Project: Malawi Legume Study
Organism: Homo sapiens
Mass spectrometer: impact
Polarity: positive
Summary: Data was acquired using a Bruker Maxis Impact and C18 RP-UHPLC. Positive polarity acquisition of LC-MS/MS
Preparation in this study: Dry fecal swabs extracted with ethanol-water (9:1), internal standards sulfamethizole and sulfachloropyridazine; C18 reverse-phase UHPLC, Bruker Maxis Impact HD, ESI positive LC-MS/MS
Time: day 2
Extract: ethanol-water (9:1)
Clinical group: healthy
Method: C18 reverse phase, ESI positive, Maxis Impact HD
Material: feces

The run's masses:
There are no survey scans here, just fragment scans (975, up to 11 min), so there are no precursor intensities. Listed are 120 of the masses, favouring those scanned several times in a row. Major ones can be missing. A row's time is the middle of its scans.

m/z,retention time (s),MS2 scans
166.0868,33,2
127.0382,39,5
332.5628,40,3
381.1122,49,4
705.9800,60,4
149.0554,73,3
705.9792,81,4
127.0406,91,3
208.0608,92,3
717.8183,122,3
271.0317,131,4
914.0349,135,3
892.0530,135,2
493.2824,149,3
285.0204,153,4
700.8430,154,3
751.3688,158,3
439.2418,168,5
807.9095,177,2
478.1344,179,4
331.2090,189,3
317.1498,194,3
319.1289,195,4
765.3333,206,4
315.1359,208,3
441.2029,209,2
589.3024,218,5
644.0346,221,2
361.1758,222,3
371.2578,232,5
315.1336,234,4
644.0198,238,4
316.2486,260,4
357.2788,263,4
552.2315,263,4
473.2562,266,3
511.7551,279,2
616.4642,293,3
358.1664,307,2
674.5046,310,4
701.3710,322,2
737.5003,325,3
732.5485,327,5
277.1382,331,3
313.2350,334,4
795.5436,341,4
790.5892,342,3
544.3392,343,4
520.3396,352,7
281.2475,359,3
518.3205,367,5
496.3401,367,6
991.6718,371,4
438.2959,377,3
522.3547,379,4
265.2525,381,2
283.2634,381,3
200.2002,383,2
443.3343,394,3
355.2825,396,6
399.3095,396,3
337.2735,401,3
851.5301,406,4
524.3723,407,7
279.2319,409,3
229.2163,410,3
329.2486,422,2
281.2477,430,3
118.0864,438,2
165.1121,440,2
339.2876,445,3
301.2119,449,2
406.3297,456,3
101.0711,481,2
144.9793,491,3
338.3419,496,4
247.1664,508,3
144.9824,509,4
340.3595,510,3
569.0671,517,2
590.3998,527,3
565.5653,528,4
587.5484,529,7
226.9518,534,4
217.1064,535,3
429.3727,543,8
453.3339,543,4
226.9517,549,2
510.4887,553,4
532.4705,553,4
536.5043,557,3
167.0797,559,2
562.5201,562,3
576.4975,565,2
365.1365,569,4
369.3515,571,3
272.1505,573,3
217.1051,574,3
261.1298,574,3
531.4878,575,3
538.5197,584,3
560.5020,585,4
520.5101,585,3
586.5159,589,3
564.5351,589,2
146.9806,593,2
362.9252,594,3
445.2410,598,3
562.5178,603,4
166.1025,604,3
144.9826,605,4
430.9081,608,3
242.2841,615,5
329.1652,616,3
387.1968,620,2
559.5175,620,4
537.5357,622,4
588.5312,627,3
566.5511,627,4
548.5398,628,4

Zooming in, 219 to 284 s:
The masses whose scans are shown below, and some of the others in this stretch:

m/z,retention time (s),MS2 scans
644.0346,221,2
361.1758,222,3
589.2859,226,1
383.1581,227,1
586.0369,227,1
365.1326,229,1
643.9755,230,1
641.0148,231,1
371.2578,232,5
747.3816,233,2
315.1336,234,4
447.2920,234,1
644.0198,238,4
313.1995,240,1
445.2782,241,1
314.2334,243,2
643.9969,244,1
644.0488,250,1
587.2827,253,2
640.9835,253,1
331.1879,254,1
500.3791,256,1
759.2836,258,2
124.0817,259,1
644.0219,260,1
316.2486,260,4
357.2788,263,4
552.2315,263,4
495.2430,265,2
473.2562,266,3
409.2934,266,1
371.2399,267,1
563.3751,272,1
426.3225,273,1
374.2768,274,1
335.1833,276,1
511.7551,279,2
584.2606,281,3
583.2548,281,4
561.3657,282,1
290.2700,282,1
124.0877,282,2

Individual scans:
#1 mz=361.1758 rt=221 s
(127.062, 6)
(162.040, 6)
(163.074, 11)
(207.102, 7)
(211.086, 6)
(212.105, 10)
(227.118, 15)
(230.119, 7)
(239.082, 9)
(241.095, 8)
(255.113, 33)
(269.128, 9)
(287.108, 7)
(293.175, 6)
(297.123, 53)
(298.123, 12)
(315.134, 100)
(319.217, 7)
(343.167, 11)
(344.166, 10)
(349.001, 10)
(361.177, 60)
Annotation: Best ion formula, uncertain: C19H25N2O5+.
Fragment ions:
361.177 precursor
343.167 C19H23N2O4+ (loss of H2O)
315.134 C17H19N2O4+ (loss of C2H6O)
297.123 C17H17N2O3+
293.175 C17H25O4+ (loss of C2N2O)
269.128 C16H17N2O2+ (loss of C3H8O3)
255.113 C15H15N2O2+ (loss of C4H10O3)
241.095 C14H13N2O2+ (loss of C5H12O3)
227.118 C14H15N2O+ (loss of C5H10O4)
212.105 C14H14NO+ (loss of C5H11NO4)
211.086 C13H11N2O+ (loss of C6H14O4)
207.102 C12H15O3+ (loss of C7H10N2O2)
163.074 C10H11O2+ (loss of C9H14N2O3)
162.040 C5H8NO5+ (loss of C14H17N)

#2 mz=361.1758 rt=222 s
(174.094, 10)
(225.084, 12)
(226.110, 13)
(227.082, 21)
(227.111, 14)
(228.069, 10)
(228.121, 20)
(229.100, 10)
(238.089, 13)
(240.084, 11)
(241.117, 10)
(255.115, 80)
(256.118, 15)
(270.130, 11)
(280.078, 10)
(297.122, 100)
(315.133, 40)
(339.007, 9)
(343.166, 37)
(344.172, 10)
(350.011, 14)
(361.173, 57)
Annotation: Likely formula C19H24N2O5 ([M+H]+, ion C19H25N2O5+).
Fragment ions:
361.173 precursor
343.166 C19H23N2O4+ (loss of H2O)
315.133 C17H19N2O4+ (loss of C2H6O)
297.122 C17H17N2O3+
241.117 C11H17N2O4+ (loss of C8H8O)
240.084 C11H14NO5+ (loss of C8H11N)
229.100 C18H13+
228.121 C11H18NO4+ (loss of C8H7NO)
227.082 C13H11N2O2+ (loss of C6H14O3)
225.084 C10H13N2O4+ (loss of C9H12O)
Possible structures for C19H24N2O5 [M+H]+ (probability):
CCOC(=O)C(=NO)C1=NC2(CCCC2)Cc2cc(OC)c(OC)cc21, p=46%
CCOC(=O)c1cnc2c(OC)cccc2c1NCCCCCC(=O)O, p=5%
other, p=49%

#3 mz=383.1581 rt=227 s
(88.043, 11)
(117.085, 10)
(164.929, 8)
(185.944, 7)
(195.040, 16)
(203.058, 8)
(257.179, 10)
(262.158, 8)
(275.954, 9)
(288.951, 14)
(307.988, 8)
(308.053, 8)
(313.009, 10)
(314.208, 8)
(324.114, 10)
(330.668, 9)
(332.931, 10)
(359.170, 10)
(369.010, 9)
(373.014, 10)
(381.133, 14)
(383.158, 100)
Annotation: Appears at about the same time as scan 2, and together they fit one molecule, C19H24N2O5, as [M+H]+ there and [M+Na]+ here. So this ion is probably C19H24N2NaO5+.

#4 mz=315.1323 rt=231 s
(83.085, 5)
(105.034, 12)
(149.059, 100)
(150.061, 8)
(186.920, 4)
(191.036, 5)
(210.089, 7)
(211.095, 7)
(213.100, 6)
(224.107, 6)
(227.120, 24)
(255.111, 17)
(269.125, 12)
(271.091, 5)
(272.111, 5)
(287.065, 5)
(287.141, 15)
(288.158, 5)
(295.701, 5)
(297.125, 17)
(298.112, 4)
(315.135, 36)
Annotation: Likely formula C17H18N2O4 ([M+H]+, ion C17H19N2O4+).
Fragment ions:
315.135 precursor
297.125 C17H17N2O3+ (loss of H2O)
255.111 C15H15N2O2+ (loss of C2H4O2)
224.107 C15H14NO+ (loss of C2H5NO3)
213.100 C13H13N2O+ (loss of C4H6O3)
211.095 C11H15O4+ (loss of C6H4N2)
149.059 C9H9O2+ (loss of C8H10N2O2)
105.034 C7H5O+
83.085 C6H11+

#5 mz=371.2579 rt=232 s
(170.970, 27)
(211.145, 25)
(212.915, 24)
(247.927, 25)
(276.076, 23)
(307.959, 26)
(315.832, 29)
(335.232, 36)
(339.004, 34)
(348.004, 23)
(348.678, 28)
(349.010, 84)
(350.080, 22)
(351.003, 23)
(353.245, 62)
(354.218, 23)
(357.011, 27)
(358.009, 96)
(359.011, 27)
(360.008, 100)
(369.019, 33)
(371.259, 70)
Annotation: The ion is C24H35O3+. A better scan would help confirm this. Much of the strong signal is not assigned to this ion.

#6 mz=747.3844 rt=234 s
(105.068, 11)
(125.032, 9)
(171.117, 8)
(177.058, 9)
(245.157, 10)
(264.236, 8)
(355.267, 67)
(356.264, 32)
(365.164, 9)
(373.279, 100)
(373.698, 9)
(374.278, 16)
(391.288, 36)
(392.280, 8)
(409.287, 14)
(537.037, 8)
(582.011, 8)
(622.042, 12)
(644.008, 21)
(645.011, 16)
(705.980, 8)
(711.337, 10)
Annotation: Best ion formula, uncertain: C36H59O16+. A better scan would help confirm this. Much of the strong signal is not assigned to this ion.

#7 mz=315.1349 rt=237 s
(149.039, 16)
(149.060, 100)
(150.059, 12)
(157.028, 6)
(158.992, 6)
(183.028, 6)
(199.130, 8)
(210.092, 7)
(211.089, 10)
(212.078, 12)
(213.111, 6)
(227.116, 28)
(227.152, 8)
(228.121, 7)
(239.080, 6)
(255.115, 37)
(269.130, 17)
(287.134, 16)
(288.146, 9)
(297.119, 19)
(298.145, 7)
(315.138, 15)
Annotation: Likely formula C17H18N2O4 ([M+H]+, ion C17H19N2O4+).
Fragment ions:
239.080 C14H11N2O2+ (loss of C3H8O2)
227.152 C15H19N2+ (loss of C2O4)
227.116 C14H15N2O+ (loss of C3H4O3)
210.092 C14H12NO+ (loss of C3H7NO3)
149.060 C9H9O2+ (loss of C8H10N2O2)

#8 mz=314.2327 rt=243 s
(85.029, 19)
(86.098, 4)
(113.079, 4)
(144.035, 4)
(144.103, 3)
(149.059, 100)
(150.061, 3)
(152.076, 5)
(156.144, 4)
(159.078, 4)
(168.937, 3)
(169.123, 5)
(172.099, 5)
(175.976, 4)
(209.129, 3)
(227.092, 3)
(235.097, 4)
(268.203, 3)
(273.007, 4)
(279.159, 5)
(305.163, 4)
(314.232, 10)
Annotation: The ion is C17H32NO4+. A better scan would help confirm this.
Fragment ions:
314.232 precursor
169.123 C10H17O2+ (loss of C7H15NO2)
149.059 C9H9O2+
85.029 C4H5O2+

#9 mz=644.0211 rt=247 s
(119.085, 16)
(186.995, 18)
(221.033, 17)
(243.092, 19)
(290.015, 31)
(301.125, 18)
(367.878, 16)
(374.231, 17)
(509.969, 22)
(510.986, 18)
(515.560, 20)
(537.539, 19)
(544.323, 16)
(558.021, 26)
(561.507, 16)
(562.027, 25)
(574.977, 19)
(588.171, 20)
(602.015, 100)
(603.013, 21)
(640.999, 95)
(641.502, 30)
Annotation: Precursor loses C3H2O3 to 558.021. Small ions: 119.085 C9H11+.

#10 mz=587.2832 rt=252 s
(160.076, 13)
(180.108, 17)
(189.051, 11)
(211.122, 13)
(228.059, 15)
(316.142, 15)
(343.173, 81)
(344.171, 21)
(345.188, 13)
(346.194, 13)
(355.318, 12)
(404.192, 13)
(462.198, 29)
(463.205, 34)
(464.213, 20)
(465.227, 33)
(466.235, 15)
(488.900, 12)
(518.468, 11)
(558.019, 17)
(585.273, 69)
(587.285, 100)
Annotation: Likely formula C33H38N4O6 ([M+H]+, ion C33H39N4O6+). Likely class: Tetrapyrroles and derivatives. A better scan would help confirm this.
Fragment ions:
587.285 precursor
464.213 C26H30N3O5+ (loss of C7H9NO)
462.198 C26H28N3O5+ (loss of C7H11NO)
346.194 C15H28N3O6+
343.173 C18H23N4O3+
316.142 C20H18N3O+
228.059 C8H10N3O5+
211.122 C14H15N2+
189.051 C6H9N2O5+
160.076 C10H10NO+
Possible structures for C33H38N4O6 [M+H]+ (probability):
C=CC1=C(C)C(Cc2[nH]c(C=c3[nH]c(=CC4=NC(=O)C(C)C4=CC)c(C)c3CCC(=O)O)c(CCC(=O)O)c2C)NC1=O, p=38%
other, p=62%

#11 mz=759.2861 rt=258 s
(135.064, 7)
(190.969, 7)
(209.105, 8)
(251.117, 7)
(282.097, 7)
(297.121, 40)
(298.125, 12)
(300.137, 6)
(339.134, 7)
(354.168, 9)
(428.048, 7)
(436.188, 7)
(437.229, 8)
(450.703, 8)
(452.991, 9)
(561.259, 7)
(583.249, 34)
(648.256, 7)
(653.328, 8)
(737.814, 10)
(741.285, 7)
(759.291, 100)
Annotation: Likely formula C39H42N4O12 ([M+H]+, ion C39H43N4O12+). A better scan would help confirm this.
Fragment ions:
759.291 precursor
339.134 C19H19N2O4+
300.137 C21H18NO+
297.121 C17H17N2O3+
282.097 C13H16NO6+
251.117 C16H15N2O+
135.064 C5H11O4+

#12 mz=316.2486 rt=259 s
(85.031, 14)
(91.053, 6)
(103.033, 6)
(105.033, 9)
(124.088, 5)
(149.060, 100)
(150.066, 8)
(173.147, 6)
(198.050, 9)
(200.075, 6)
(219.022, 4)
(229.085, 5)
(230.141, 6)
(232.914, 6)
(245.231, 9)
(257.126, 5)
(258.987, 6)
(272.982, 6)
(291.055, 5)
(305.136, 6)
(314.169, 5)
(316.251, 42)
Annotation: The ion is C17H34NO4+. A better scan would help confirm this.
Fragment ions:
316.251 precursor
149.060 C9H9O2+
105.033 C7H5O+
91.053 C7H7+

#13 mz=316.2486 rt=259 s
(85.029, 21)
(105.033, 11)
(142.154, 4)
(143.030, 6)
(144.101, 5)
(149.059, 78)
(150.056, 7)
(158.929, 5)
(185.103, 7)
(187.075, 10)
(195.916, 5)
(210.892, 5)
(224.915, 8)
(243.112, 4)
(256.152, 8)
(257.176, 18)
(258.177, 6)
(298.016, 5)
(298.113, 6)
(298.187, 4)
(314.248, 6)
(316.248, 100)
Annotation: Best ion formula, uncertain: C17H34NO4+.
Fragment ions:
316.248 precursor
149.059 C9H9O2+
144.101 C7H14NO2+ (loss of C10H20O2)
105.033 C7H5O+
85.029 C4H5O2+

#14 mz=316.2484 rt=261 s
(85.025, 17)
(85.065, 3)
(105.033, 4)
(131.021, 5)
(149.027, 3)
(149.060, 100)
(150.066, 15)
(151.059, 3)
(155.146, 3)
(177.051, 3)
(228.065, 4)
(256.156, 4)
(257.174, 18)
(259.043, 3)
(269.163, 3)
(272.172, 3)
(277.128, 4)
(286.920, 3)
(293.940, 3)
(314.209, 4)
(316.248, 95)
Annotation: The ion is C17H34NO4+. A better scan would help confirm this.
Fragment ions:
316.248 precursor
257.174 C14H25O4+ (loss of C3H9N)
149.060 C9H9O2+

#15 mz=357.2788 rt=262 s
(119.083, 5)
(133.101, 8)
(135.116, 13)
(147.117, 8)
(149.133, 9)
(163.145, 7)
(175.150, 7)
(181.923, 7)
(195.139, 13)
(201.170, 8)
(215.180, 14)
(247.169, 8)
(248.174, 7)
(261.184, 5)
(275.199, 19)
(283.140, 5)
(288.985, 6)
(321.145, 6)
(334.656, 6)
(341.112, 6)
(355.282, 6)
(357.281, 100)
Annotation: The ion is C24H37O2+.

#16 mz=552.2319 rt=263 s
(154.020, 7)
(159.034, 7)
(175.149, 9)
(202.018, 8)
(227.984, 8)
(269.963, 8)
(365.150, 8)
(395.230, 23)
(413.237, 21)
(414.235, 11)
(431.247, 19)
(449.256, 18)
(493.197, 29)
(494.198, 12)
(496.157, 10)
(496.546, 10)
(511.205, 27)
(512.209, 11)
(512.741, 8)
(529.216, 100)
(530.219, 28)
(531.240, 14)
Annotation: No confident match or formula.

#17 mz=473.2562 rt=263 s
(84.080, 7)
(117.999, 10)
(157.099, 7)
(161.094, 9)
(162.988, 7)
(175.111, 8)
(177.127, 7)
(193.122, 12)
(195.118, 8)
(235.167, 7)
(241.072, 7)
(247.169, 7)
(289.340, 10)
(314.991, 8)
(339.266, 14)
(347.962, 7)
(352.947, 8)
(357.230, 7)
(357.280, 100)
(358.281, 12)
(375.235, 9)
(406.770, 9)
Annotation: Likely formula C24H40O7S ([M+H]+, ion C24H41O7S+).
Fragment ions:
357.280 C21H41O2S+ (loss of C3O5)
247.169 C16H23O2+
241.072 C8H17O6S+
235.167 C15H23O2+
195.118 C15H15+
193.122 C12H17O2+
177.127 C12H17O+
175.111 C12H15O+

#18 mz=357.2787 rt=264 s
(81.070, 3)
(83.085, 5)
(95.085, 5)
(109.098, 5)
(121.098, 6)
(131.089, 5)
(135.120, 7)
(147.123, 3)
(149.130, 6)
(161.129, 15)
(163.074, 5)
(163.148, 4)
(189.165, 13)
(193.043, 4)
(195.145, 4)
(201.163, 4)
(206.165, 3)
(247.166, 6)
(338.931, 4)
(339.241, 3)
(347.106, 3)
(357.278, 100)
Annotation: Best ion formula, uncertain: C24H37O2+.

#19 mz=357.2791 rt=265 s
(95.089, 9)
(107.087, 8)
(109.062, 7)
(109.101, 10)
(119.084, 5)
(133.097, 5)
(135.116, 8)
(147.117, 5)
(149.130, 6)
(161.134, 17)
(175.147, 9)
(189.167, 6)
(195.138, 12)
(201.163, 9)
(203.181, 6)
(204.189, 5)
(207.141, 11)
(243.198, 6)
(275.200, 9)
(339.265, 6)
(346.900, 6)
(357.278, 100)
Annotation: The ion is C24H37O2+.

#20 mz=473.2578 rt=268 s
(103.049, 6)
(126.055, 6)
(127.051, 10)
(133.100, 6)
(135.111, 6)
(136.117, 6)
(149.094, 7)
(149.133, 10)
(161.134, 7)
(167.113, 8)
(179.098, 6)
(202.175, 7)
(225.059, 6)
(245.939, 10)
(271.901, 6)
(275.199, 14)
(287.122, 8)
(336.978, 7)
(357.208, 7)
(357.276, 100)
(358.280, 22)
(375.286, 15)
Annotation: Likely formula C24H40O7S ([M+H]+, ion C24H41O7S+). Much of the strong signal is not assigned to this ion.

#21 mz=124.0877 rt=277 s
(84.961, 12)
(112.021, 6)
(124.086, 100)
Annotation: Best ion formula, uncertain: C6H10N3+. A better scan would help confirm this.

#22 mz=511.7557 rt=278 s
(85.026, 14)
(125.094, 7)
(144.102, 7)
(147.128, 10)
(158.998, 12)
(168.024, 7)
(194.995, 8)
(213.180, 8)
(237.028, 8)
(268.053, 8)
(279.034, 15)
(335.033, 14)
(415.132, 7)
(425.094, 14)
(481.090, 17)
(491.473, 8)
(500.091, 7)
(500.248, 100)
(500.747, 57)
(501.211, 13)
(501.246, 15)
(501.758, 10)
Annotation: Small ions: 144.102 C7H14NO2+.

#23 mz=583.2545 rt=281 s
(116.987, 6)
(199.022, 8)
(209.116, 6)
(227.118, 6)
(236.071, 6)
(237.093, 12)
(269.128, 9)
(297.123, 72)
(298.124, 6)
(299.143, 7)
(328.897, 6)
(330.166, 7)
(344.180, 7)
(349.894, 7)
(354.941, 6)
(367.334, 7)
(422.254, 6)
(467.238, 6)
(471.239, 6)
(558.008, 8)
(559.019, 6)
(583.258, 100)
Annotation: Best ion formula, uncertain: C33H35N4O6+.
Fragment ions:
583.258 precursor
471.239 C28H31N4O3+ (loss of C5H4O3)
344.180 C15H26N3O6+
330.166 C14H24N3O6+
299.143 C22H19O+
297.123 C17H17N2O3+
269.128 C16H17N2O2+
236.071 C15H10NO2+
227.118 C14H15N2O+
209.116 C12H17O3+

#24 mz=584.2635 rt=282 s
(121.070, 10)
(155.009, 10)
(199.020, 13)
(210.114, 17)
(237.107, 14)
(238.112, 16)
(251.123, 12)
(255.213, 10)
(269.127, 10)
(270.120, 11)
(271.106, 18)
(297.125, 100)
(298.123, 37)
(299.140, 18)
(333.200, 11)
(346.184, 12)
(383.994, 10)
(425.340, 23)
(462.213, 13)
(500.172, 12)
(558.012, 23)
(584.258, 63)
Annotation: Best ion formula, uncertain: C33H35N4O6+. The selected precursor is its M+1 isotope peak.

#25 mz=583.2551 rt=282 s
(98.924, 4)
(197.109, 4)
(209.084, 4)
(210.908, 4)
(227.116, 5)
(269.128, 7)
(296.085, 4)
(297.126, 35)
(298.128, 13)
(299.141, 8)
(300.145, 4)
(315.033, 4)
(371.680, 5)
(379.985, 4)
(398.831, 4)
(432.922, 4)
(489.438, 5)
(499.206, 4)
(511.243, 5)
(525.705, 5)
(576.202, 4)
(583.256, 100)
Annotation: Likely formula C33H34N4O6 ([M+H]+, ion C33H35N4O6+).
Fragment ions:
583.256 precursor
499.206 C31H31O6+ (loss of C2H4N4)
315.033 C13H7N4O6+
299.141 C22H19O+
297.126 C22H17O+
296.085 C12H14N3O6+
269.128 C16H17N2O2+
227.116 C14H15N2O+

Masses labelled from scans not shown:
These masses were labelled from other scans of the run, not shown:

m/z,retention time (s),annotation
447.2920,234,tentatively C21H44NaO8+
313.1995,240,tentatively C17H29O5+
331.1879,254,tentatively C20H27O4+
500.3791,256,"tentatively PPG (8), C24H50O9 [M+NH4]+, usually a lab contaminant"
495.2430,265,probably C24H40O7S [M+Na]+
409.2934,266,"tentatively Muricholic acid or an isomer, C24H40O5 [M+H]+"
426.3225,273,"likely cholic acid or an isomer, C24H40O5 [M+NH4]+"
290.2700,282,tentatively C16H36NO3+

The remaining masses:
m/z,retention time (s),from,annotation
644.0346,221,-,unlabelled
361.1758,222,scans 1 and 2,probably C19H24N2O5 [M+H]+
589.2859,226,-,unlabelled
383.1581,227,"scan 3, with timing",probably [M+Na]+ of the molecule that gives 361.1758 (C19H24N2O5)
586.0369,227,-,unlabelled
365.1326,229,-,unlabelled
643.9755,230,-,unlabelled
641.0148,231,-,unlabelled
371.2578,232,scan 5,probably C24H35O3+ (the spectrum may be mixed)
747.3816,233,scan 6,tentatively C36H59O16+ (the spectrum may be mixed)
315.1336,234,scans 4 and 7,probably C17H18N2O4 [M+H]+
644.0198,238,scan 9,unlabelled
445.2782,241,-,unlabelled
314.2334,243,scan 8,probably C17H32NO4+
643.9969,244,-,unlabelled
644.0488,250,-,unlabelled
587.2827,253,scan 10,probably C33H38N4O6 [M+H]+
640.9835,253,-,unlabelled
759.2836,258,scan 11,probably C39H42N4O12 [M+H]+
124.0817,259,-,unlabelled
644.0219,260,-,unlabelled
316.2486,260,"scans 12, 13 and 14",probably C17H34NO4+
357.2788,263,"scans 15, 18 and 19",probably C24H37O2+
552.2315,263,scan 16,unlabelled
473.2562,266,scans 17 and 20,probably C24H40O7S [M+H]+
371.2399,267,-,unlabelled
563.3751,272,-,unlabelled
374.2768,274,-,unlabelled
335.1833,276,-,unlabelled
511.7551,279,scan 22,unlabelled
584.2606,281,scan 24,perhaps an isotope peak of C33H35N4O6+
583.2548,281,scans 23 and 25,probably C33H34N4O6 [M+H]+
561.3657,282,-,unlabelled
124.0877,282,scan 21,tentatively C6H10N3+

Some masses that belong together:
- At 222 s, 2 masses probably come from one molecule, C19H24N2O5: 361.1758 [M+H]+ and 383.1581 [M+Na]+.